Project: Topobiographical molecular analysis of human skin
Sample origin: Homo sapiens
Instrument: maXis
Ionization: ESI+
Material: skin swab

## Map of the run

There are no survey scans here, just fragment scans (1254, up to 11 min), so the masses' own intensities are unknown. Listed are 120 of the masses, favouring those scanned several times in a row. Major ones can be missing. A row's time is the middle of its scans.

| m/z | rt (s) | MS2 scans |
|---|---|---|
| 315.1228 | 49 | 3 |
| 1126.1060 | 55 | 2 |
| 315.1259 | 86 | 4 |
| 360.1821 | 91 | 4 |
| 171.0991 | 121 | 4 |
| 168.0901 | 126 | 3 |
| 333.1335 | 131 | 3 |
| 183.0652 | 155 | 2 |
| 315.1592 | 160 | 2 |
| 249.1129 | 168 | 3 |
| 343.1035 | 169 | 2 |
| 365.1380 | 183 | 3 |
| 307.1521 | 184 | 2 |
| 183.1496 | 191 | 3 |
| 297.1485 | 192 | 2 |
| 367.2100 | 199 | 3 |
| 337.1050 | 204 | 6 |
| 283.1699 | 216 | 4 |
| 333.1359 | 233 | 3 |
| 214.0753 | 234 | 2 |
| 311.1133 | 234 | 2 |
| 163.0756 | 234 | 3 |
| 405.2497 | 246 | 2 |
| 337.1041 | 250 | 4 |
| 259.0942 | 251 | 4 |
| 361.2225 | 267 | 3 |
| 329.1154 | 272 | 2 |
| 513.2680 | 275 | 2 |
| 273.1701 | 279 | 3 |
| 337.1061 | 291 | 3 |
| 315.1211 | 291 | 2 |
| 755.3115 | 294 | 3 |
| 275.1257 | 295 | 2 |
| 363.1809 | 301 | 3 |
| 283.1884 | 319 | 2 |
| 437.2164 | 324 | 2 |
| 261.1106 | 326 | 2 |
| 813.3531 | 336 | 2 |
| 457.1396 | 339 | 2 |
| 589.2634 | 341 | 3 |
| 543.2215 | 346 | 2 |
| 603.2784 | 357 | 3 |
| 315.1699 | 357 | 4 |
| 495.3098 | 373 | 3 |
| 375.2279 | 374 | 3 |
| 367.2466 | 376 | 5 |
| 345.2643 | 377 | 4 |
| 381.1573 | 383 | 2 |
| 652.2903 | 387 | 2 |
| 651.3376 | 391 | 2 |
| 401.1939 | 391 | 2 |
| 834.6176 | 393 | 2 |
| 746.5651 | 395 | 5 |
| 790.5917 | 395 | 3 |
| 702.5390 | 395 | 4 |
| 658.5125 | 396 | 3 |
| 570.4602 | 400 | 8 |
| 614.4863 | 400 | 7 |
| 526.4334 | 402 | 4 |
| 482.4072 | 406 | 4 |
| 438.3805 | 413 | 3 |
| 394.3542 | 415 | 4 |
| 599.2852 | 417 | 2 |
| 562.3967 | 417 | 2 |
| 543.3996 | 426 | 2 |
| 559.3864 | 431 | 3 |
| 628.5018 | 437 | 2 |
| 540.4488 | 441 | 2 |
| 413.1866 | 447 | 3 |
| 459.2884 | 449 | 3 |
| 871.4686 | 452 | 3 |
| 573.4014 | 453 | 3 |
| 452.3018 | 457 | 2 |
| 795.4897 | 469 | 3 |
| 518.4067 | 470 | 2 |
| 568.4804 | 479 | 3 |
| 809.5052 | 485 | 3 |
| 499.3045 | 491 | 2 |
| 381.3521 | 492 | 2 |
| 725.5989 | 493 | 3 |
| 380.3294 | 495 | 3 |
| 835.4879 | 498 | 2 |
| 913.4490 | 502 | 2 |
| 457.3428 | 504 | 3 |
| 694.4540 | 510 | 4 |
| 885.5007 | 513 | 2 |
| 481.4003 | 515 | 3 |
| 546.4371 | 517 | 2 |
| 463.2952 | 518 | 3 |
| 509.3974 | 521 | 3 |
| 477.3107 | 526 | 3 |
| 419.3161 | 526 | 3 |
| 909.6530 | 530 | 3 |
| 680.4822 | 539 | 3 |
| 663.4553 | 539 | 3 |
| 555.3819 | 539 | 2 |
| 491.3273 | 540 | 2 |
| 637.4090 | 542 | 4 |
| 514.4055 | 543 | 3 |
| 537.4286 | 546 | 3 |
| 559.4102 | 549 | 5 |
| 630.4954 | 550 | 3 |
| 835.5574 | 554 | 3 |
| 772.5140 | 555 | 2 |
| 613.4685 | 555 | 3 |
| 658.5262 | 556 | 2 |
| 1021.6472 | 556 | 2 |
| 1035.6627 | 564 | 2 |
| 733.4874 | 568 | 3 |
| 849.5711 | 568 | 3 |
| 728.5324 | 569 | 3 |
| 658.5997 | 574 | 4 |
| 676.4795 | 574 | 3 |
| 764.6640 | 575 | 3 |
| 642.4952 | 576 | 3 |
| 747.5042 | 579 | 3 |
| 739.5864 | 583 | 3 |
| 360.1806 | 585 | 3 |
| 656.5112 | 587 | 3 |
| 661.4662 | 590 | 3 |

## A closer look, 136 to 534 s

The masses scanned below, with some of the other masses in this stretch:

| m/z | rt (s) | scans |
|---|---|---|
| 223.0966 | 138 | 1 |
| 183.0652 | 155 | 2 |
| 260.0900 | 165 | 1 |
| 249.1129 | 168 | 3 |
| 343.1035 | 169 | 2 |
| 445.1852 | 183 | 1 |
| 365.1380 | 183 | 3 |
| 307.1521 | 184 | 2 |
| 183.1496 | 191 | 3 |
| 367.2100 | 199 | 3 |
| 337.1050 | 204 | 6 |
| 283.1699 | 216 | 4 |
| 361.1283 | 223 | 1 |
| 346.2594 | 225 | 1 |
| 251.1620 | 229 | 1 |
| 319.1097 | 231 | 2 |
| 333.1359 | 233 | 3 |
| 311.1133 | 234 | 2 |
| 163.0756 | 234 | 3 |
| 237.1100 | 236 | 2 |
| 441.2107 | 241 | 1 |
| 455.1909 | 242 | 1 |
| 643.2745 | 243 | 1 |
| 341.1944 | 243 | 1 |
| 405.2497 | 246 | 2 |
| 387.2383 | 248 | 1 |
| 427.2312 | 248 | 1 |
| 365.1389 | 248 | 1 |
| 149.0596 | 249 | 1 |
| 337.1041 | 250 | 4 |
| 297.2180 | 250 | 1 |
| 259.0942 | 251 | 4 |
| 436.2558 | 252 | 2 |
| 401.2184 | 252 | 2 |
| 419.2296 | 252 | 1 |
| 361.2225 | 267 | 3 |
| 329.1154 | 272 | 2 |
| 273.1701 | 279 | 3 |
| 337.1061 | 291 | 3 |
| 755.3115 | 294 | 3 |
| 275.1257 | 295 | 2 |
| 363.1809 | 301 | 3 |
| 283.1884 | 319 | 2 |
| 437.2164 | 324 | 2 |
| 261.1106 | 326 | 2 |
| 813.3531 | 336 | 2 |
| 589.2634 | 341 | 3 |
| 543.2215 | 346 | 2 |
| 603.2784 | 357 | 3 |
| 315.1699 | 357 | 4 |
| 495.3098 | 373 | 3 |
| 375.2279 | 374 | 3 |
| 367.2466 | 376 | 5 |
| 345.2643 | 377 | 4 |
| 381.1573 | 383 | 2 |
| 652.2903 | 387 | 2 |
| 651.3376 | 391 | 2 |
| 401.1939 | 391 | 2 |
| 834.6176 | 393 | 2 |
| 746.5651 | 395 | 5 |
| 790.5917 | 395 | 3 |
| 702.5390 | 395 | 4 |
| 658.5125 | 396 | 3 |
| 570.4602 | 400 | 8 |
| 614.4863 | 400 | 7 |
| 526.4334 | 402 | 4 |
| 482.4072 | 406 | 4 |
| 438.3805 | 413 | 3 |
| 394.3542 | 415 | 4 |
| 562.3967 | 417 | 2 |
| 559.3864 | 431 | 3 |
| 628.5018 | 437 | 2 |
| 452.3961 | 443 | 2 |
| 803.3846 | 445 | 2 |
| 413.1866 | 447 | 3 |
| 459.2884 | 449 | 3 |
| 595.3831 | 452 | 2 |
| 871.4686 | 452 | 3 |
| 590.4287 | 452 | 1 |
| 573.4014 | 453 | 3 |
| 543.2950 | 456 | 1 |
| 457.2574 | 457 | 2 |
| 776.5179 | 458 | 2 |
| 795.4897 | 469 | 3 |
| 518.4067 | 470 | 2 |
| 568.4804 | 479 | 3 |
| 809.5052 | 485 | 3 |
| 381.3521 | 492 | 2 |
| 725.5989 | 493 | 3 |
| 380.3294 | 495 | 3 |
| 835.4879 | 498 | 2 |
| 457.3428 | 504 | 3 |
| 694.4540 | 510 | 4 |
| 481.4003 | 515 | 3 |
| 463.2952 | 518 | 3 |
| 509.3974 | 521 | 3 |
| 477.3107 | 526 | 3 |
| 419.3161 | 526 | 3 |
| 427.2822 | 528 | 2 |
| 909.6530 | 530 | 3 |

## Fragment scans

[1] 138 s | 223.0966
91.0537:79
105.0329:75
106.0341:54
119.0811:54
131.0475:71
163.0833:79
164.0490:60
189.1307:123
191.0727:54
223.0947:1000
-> Ion formula probably C12H15O4+.

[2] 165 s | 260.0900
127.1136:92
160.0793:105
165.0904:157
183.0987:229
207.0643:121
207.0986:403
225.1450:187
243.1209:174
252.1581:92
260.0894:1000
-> Ion formula C12H15NNaO4+; adduct and structure open. This ion alone may not settle the call.

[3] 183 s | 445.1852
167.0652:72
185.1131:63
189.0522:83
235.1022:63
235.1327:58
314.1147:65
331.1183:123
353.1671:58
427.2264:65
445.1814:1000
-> Ion formula probably C22H30NaO8+. This ion alone may not settle the call.
Assigned peaks: 167.0652: C7H12NaO3+; 185.1131: C8H18NaO3+; 235.1327: C14H19O3+; 331.1183: C18H19O6+; 353.1671: C20H26NaO4+ loss of C2H4O4; 445.1814: C22H30NaO8+ (precursor)

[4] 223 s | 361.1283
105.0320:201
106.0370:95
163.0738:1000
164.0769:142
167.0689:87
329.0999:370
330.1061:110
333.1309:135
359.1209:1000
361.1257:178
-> Ion formula probably C19H21O7+. This spectrum alone may not be enough to confirm it.
Assigned peaks: 105.0320: C7H5O+; 163.0738: C10H11O2+ loss of C9H10O5; 167.0689: C9H11O3+ loss of C10H10O4; 329.0999: C18H17O6+ loss of CH4O; 333.1309: C18H21O6+ loss of CO

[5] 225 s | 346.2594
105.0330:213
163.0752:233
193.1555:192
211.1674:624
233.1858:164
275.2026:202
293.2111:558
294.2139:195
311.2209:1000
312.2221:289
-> Ion formula probably C18H36NO5+.
Assigned peaks: 105.0330: C7H5O+; 163.0752: C10H11O2+; 211.1674: C13H23O2+ loss of C5H13NO3; 293.2111: C18H29O3+ loss of 2 H2O + NH3; 311.2209: C18H31O4+ loss of H2O + NH3

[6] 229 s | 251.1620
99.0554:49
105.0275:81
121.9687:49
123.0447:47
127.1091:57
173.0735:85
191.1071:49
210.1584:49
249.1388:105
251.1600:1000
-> Ion formula probably C15H23O3+. A better scan would help confirm this.

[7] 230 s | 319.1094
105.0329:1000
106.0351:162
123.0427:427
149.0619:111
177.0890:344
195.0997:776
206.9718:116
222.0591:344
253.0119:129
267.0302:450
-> Probably not a sample metabolite as such: calcium adduct ion, CaC12H24N2O3Cl+.

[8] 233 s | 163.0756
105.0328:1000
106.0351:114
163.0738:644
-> Ion formula probably C10H11O2+. A better scan would help confirm this.
Assigned peaks: 105.0328: C7H5O+ loss of C3H6O; 163.0738: C10H11O2+ (precursor)
Ranked candidates for C10H10O2 [M+H]+: Benzoylacetone, CC(=O)CC(=O)c1ccccc1 (0.40); Allyl benzoate, C=CCOC(=O)c1ccccc1 (0.11); something else (0.49)

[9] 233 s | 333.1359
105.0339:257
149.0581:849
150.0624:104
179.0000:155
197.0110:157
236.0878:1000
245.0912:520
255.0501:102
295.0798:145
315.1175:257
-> Probably not a sample metabolite as such: calcium adduct ion, CaC17H25O4+.

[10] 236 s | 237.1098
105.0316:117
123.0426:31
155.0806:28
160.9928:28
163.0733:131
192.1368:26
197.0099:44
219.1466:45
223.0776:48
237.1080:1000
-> Ion formula probably C13H17O4+. A better scan would help confirm this.

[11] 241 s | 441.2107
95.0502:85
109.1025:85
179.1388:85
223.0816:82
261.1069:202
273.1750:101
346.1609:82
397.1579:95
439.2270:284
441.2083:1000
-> Ion formula probably C20H34NaO9+. This ion alone may not settle the call.

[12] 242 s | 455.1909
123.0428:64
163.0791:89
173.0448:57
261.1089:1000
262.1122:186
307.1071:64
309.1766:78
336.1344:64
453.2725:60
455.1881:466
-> [M+Na]+ of C20H32O10; best candidate, uncertain: 1,4,7,14,17,20-hexaoxacyclohexacosane-8,13,21,26-tetrone, O=C1CCCCC(=O)OCCOCCOC(=O)CCCCC(=O)OCCOCCO1. This ion alone may not settle the call.
Assigned peaks: 173.0448: C7H9O5+; 261.1089: C13H18NaO4+ loss of C7H14O6; 455.1881: C20H32NaO10+ (precursor)

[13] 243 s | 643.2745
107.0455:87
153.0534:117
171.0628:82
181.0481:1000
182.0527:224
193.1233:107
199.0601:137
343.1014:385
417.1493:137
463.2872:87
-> C34H43O12+; most likely C34H42O12 as [M+H]+. No structure assigned. A better scan would help confirm this.
Assigned peaks: 153.0534: C8H9O3+; 171.0628: C8H11O4+; 181.0481: C9H9O4+; 193.1233: C12H17O2+; 199.0601: C9H11O5+; 343.1014: C15H19O9+; 417.1493: C22H25O8+; 463.2872: C30H39O4+ loss of C4H4O8
Ranked candidates for C34H42O12 [M+H]+: COc1cc(C(=O)OCC2OC(OC(CCCCc3ccc(O)cc3)CCc3ccc(O)cc3)C(O)C(O)C2O)cc(OC)c1O (in silico) (0.11); something else (0.89)

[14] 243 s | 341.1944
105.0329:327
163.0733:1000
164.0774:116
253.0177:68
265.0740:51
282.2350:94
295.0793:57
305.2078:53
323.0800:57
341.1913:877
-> C16H30NaO6+; most likely C16H30O6 as [M+Na]+. No structure assigned. This ion alone may not settle the call.
Assigned peaks: 105.0329: C7H5O+; 341.1913: C16H30NaO6+ (precursor)

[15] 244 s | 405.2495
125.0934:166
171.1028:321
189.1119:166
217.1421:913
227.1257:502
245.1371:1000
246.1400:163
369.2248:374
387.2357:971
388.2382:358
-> Ion formula probably C20H37O8+.
Assigned peaks: 189.1119: C9H17O4+; 217.1421: C11H21O4+ loss of C9H16O4; 227.1257: C12H19O4+ loss of C8H18O4; 245.1371: C12H21O5+ loss of C8H16O3; 369.2248: C20H33O6+ loss of 2 H2O; 387.2357: C20H35O7+ loss of H2O

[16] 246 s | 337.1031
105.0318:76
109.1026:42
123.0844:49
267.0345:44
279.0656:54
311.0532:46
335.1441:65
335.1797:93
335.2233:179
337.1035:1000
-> Ion formula probably C18H18NaO5+. This ion alone may not settle the call.

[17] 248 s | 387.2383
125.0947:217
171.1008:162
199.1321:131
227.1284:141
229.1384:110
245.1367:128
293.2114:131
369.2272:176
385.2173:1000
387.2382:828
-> Ion formula C20H35O7+; adduct and structure open. This ion alone may not settle the call.

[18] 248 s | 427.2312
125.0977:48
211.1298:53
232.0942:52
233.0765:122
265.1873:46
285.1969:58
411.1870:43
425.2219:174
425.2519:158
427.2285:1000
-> Ion formula C20H36NaO8+; adduct and structure open. This ion alone may not settle the call.

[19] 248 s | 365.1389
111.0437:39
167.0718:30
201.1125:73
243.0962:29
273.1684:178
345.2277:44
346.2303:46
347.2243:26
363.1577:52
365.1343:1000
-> Ion formula probably C20H22NaO5+. This ion alone may not settle the call.

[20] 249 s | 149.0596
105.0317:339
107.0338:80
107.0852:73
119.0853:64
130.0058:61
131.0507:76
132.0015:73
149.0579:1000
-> [M+H]+ of C9H8O2; best candidate, uncertain: Cinnamic acid, O=C(O)C=Cc1ccccc1.

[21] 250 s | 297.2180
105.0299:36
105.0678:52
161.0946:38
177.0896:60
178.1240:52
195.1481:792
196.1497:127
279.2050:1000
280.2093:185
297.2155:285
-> C16H29N2O3+; most likely C16H28N2O3 as [M+H]+. No structure assigned.
Assigned peaks: 105.0678: C8H9+ loss of C8H20N2O3; 195.1481: C11H19N2O+ loss of C5H10O2; 279.2050: C16H27N2O2+ loss of H2O; 297.2155: C16H29N2O3+ (precursor)

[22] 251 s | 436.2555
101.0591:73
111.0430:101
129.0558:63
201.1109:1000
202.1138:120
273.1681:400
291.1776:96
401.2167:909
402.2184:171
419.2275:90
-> [M+NH4]+ of C20H34O9; best candidate, uncertain: (AA-BD)2 linear, O=C(O)CCCCC(=O)OCCCCOC(=O)CCCCC(=O)OCCCCO.
Assigned peaks: 101.0591: C5H9O2+; 111.0430: C6H7O2+; 201.1109: C10H17O4+; 273.1681: C14H25O5+ loss of C6H13NO4; 291.1776: C14H27O6+ loss of C6H11NO3; 401.2167: C20H33O8+ loss of H2O + NH3; 419.2275: C20H35O9+ loss of NH3
Ranked candidates for C20H34O9 [M+NH4]+: (AA-BD)2 linear, O=C(O)CCCCC(=O)OCCCCOC(=O)CCCCC(=O)OCCCCO (0.60); something else (0.40)

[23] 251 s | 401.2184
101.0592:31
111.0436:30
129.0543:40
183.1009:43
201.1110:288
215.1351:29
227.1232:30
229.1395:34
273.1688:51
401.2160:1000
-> Appears at about the same time as scan 22, and the two masses fit one molecule, C20H34O9, as [M+NH4]+ there and [M+H-H2O]+ here. So this ion is probably C20H33O8+.
Assigned peaks: 101.0592: C5H9O2+; 111.0436: C6H7O2+; 129.0543: C6H9O3+; 183.1009: C10H15O3+; 201.1110: C10H17O4+; 229.1395: C12H21O4+ loss of C8H12O4; 273.1688: C14H25O5+ loss of C6H8O3; 401.2160: C20H33O8+ (precursor)

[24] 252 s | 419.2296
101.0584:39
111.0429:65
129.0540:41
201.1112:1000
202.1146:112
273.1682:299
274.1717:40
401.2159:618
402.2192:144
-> Elutes with scan 22, and the two masses fit one molecule, C20H34O9, as [M+NH4]+ there and [M+H]+ here. [M+H]+ of C20H34O9; best candidate, uncertain: (AA-BD)2 linear, O=C(O)CCCCC(=O)OCCCCOC(=O)CCCCC(=O)OCCCCO.
Assigned peaks: 111.0429: C6H7O2+; 129.0540: C6H9O3+; 201.1112: C10H17O4+; 273.1682: C14H25O5+ loss of C6H10O4; 401.2159: C20H33O8+ loss of H2O
Ranked candidates for C20H34O9 [M+H]+: (AA-BD)2 linear, O=C(O)CCCCC(=O)OCCCCOC(=O)CCCCC(=O)OCCCCO (0.64); something else (0.36)

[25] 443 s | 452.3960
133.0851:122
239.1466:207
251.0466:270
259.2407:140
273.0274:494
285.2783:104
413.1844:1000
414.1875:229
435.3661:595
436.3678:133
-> Ion formula C24H54NO6+; adduct and structure open. A better scan would help confirm this. Some main peaks are unassigned, so the spectrum may be mixed.

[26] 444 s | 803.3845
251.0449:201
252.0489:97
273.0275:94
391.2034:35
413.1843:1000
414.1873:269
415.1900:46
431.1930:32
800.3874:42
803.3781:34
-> Ion formula probably C44H62NaO8P2+.

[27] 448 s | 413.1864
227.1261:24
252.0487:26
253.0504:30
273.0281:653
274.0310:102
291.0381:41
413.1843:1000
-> [M+Na]+ of C22H31O4P; best candidate, uncertain: Isodecyl diphenyl phosphate, CC(C)CCCCCCCOP(=O)(Oc1ccccc1)Oc1ccccc1. Likely class: Organic phosphoric acids and derivatives.
Assigned peaks: 273.0281: C12H11NaO4P+ loss of C10H20; 413.1843: C22H31NaO4P+ (precursor)
Ranked candidates for C22H31O4P [M+Na]+: Isodecyl diphenyl phosphate, CC(C)CCCCCCCOP(=O)(Oc1ccccc1)Oc1ccccc1 (0.57); decyl diphenyl phosphate, CCCCCCCCCCOP(=O)(Oc1ccccc1)Oc1ccccc1 (0.10); 3,7-dimethyloctyl diphenyl phosphate, CC(C)CCCC(C)CCOP(=O)(Oc1ccccc1)Oc1ccccc1 (0.03); something else (0.30)

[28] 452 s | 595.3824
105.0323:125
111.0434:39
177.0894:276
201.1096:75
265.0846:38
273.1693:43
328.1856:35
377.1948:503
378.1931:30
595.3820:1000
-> C31H56NaO9+; most likely C31H56O9 as [M+Na]+. No structure assigned. This ion alone may not settle the call.
Assigned peaks: 111.0434: C6H7O2+; 273.1693: C14H25O5+; 377.1948: C19H30NaO6+; 595.3820: C31H56NaO9+ (precursor)

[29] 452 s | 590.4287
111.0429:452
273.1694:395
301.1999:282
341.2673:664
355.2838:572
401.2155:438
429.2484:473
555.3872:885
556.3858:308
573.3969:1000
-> Elutes with scan 28, and the two masses fit one molecule, C31H56O9, as [M+Na]+ there and [M+NH4]+ here. So this ion is probably C31H60NO9+.
Assigned peaks: 111.0429: C6H7O2+; 273.1694: C14H25O5+; 301.1999: C16H29O5+; 341.2673: C20H37O4+; 355.2838: C21H39O4+; 555.3872: C31H55O8+ loss of H2O + NH3; 556.3858: C30H54NO8+; 573.3969: C31H57O9+ loss of NH3

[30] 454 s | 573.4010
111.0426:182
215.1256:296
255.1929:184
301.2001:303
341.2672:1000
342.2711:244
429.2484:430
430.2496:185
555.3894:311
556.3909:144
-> Appears at about the same time as scan 28, and together they fit one molecule, C31H56O9, as [M+Na]+ there and [M+H]+ here. So this ion is probably C31H57O9+.
Assigned peaks: 111.0426: C6H7O2+; 215.1256: C11H19O4+; 255.1929: C15H27O3+; 301.2001: C16H29O5+; 341.2672: C20H37O4+; 429.2484: C22H37O8+ loss of C9H20O; 555.3894: C31H55O8+ loss of H2O

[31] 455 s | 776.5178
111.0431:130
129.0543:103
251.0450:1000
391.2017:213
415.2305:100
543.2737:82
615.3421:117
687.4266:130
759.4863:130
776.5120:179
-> Ion formula probably C40H74NO13+. A better scan would help confirm this.
Assigned peaks: 111.0431: C6H7O2+; 129.0543: C6H9O3+; 391.2017: C29H27O+; 415.2305: C21H35O8+; 687.4266: C36H63O12+ loss of C4H11NO; 759.4863: C40H71O13+ loss of NH3; 776.5120: C40H74NO13+ (precursor)

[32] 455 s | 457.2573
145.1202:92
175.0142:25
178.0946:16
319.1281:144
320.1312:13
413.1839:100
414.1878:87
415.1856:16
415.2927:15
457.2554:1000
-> Ion formula C25H38NaO6+; adduct and structure open. This ion alone may not settle the call.

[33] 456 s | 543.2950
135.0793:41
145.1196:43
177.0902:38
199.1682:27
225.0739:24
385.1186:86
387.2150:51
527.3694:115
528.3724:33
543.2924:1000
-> Ion formula probably C29H44NaO8+. This ion alone may not settle the call.

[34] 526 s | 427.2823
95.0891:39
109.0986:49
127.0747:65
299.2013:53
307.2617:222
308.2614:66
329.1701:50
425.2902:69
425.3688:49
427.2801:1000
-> Ion formula probably C25H40NaO4+. This ion alone may not settle the call.
Assigned peaks: 127.0747: C7H11O2+; 299.2013: C20H27O2+; 329.1701: C18H26NaO4+ loss of C7H14; 427.2801: C25H40NaO4+ (precursor)

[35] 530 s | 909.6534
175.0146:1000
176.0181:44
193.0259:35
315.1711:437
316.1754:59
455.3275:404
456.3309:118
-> Ion formula probably C52H95O8P2+.
Assigned peaks: 175.0146: C6H8O4P+
Ranked candidates for C26H47O4P [2M+H]+: bis(8-methylnonyl) phenyl phosphate, CC(C)CCCCCCCOP(=O)(OCCCCCCCC(C)C)Oc1ccccc1 (0.17); didecyl phenyl phosphate, CCCCCCCCCCOP(=O)(OCCCCCCCCCC)Oc1ccccc1 (0.12); (4-hydroxyphenyl) bis(8-methylnonyl) phosphite, CC(C)CCCCCCCOP(OCCCCCCCC(C)C)Oc1ccc(O)cc1 (0.07); something else (0.64)

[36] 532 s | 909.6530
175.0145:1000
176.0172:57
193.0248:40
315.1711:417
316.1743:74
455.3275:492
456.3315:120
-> Ion formula probably C52H95O8P2+.
Assigned peaks: 175.0145: C6H8O4P+; 193.0248: C6H10O5P+
Ranked candidates for C26H47O4P [2M+H]+: bis(8-methylnonyl) phenyl phosphate, CC(C)CCCCCCCOP(=O)(OCCCCCCCC(C)C)Oc1ccccc1 (0.17); didecyl phenyl phosphate, CCCCCCCCCCOP(=O)(OCCCCCCCCCC)Oc1ccccc1 (0.12); (4-hydroxyphenyl) bis(8-methylnonyl) phosphite, CC(C)CCCCCCCOP(OCCCCCCCC(C)C)Oc1ccc(O)cc1 (0.07); something else (0.64)

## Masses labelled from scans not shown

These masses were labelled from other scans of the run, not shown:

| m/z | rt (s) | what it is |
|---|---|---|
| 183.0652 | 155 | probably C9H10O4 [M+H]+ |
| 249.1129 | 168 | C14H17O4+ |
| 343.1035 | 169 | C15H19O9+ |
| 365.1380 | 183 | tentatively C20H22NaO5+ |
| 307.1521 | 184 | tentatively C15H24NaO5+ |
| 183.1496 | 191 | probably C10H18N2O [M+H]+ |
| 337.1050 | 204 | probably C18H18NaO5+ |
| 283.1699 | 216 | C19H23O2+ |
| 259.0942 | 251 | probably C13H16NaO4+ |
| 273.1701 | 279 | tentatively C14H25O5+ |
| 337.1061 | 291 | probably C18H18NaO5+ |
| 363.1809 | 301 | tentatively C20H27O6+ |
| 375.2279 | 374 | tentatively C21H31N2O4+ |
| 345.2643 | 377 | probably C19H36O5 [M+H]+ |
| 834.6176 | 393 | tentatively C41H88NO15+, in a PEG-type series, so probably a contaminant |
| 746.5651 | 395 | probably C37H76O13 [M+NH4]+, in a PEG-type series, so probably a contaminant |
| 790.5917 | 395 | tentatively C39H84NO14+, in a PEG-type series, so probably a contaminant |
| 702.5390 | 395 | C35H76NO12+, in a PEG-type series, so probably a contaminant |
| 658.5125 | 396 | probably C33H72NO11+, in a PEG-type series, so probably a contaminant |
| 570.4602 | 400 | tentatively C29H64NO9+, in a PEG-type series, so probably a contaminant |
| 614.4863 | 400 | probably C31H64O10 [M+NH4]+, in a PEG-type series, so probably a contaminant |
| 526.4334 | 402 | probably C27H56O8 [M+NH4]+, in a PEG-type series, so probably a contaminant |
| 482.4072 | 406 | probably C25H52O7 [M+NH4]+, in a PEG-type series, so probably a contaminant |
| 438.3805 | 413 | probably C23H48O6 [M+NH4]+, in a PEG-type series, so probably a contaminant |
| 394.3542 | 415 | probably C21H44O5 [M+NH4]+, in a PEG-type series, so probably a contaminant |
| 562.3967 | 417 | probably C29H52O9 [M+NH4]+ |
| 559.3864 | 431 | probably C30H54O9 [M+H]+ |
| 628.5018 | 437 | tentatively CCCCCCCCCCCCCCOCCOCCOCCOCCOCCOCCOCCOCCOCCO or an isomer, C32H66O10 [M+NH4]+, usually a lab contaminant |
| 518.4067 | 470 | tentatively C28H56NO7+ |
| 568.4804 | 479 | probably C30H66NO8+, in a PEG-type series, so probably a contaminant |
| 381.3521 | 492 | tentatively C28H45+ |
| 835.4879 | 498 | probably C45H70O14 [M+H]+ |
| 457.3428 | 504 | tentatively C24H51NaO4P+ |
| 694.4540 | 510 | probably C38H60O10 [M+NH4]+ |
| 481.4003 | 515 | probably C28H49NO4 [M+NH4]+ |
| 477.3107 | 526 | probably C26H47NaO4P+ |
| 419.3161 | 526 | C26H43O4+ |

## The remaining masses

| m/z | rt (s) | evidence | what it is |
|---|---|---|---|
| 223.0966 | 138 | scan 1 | tentatively C12H15O4+ |
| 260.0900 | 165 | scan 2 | probably C12H15NNaO4+ |
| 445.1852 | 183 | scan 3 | tentatively C22H30NaO8+ |
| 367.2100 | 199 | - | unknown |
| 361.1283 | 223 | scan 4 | tentatively C19H21O7+ |
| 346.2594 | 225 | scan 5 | tentatively C18H36NO5+ |
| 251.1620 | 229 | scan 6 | tentatively C15H23O3+ |
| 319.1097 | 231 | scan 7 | probably a calcium adduct ion |
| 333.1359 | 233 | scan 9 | probably a calcium adduct ion |
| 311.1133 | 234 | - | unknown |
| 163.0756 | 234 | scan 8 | tentatively C10H11O2+ |
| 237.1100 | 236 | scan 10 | tentatively C13H17O4+ |
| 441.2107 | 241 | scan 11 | tentatively C20H34NaO9+ |
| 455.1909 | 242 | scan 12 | tentatively 1,4,7,14,17,20-hexaoxacyclohexacosane-8,13,21,26-tetrone, C20H32O10 [M+Na]+, usually a lab contaminant |
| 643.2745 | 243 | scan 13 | probably C34H42O12 [M+H]+ |
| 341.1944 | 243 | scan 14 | probably C16H30O6 [M+Na]+ |
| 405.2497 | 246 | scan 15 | tentatively C20H37O8+ |
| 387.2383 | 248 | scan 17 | probably C20H35O7+ |
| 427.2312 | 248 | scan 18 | probably C20H36NaO8+ |
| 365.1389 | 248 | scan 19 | tentatively C20H22NaO5+ |
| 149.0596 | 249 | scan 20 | tentatively Cinnamic acid, C9H8O2 [M+H]+ |
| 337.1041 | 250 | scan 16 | tentatively C18H18NaO5+ |
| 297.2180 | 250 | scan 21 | probably C16H28N2O3 [M+H]+ |
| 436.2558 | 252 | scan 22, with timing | probably [M+NH4]+ of the molecule that gives 419.2296 (tentatively (AA-BD)2 linear), usually a lab contaminant |
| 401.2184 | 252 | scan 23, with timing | probably [M+H-H2O]+ of the molecule that gives 419.2296 (tentatively (AA-BD)2 linear), usually a lab contaminant |
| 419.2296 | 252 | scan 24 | tentatively (AA-BD)2 linear, C20H34O9 [M+H]+, usually a lab contaminant |
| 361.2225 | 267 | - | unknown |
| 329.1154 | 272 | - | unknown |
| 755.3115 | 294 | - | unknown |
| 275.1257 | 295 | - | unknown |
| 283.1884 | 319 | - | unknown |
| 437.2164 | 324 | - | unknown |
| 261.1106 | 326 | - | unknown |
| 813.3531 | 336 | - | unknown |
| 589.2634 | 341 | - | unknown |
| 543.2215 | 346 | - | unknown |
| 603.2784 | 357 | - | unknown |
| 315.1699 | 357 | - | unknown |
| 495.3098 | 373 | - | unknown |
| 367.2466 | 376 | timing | probably [M+Na]+ of the molecule that gives 345.2643 (C19H36O5) |
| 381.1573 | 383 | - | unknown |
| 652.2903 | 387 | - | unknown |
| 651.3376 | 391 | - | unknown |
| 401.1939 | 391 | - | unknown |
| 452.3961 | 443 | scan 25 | probably C24H54NO6+ (the spectrum may be mixed) |
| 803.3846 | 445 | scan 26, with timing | probably [2M+Na]+ of the molecule that gives 413.1866 (tentatively Isodecyl diphenyl phosphate), usually a lab contaminant |
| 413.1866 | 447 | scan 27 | tentatively Isodecyl diphenyl phosphate, C22H31O4P [M+Na]+, usually a lab contaminant |
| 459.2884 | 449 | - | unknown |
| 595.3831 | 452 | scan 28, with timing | probably [M+Na]+ of the molecule that gives 573.4014 (C31H56O9) |
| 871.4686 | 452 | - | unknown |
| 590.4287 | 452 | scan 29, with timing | probably [M+NH4]+ of the molecule that gives 573.4014 (C31H56O9) |
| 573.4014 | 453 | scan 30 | probably C31H56O9 [M+H]+ |
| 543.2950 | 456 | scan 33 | tentatively C29H44NaO8+ |
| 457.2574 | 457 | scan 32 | probably C25H38NaO6+ |
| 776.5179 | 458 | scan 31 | tentatively C40H74NO13+ |
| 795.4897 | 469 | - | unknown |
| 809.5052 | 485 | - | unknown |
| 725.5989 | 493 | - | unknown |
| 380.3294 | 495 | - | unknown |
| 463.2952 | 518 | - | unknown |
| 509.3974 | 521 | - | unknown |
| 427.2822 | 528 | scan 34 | tentatively C25H40NaO4+ |
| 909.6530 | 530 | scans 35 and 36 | tentatively C52H95O8P2+ |

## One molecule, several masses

- At 252 s, 3 masses probably come from one molecule, tentatively (AA-BD)2 linear (C20H34O9), usually a lab contaminant: 419.2296 [M+H]+, 436.2558 [M+NH4]+ and 401.2184 [M+H-H2O]+.
- At 377 s, 2 masses probably come from one molecule, C19H36O5: 345.2643 [M+H]+ and 367.2466 [M+Na]+.
- At 447 s, 2 masses probably come from one molecule, tentatively Isodecyl diphenyl phosphate (C22H31O4P), usually a lab contaminant: 413.1866 [M+Na]+ and 803.3846 [2M+Na]+.
- At 453 s, 3 masses probably come from one molecule, C31H56O9: 573.4014 [M+H]+, 595.3831 [M+Na]+ and 590.4287 [M+NH4]+.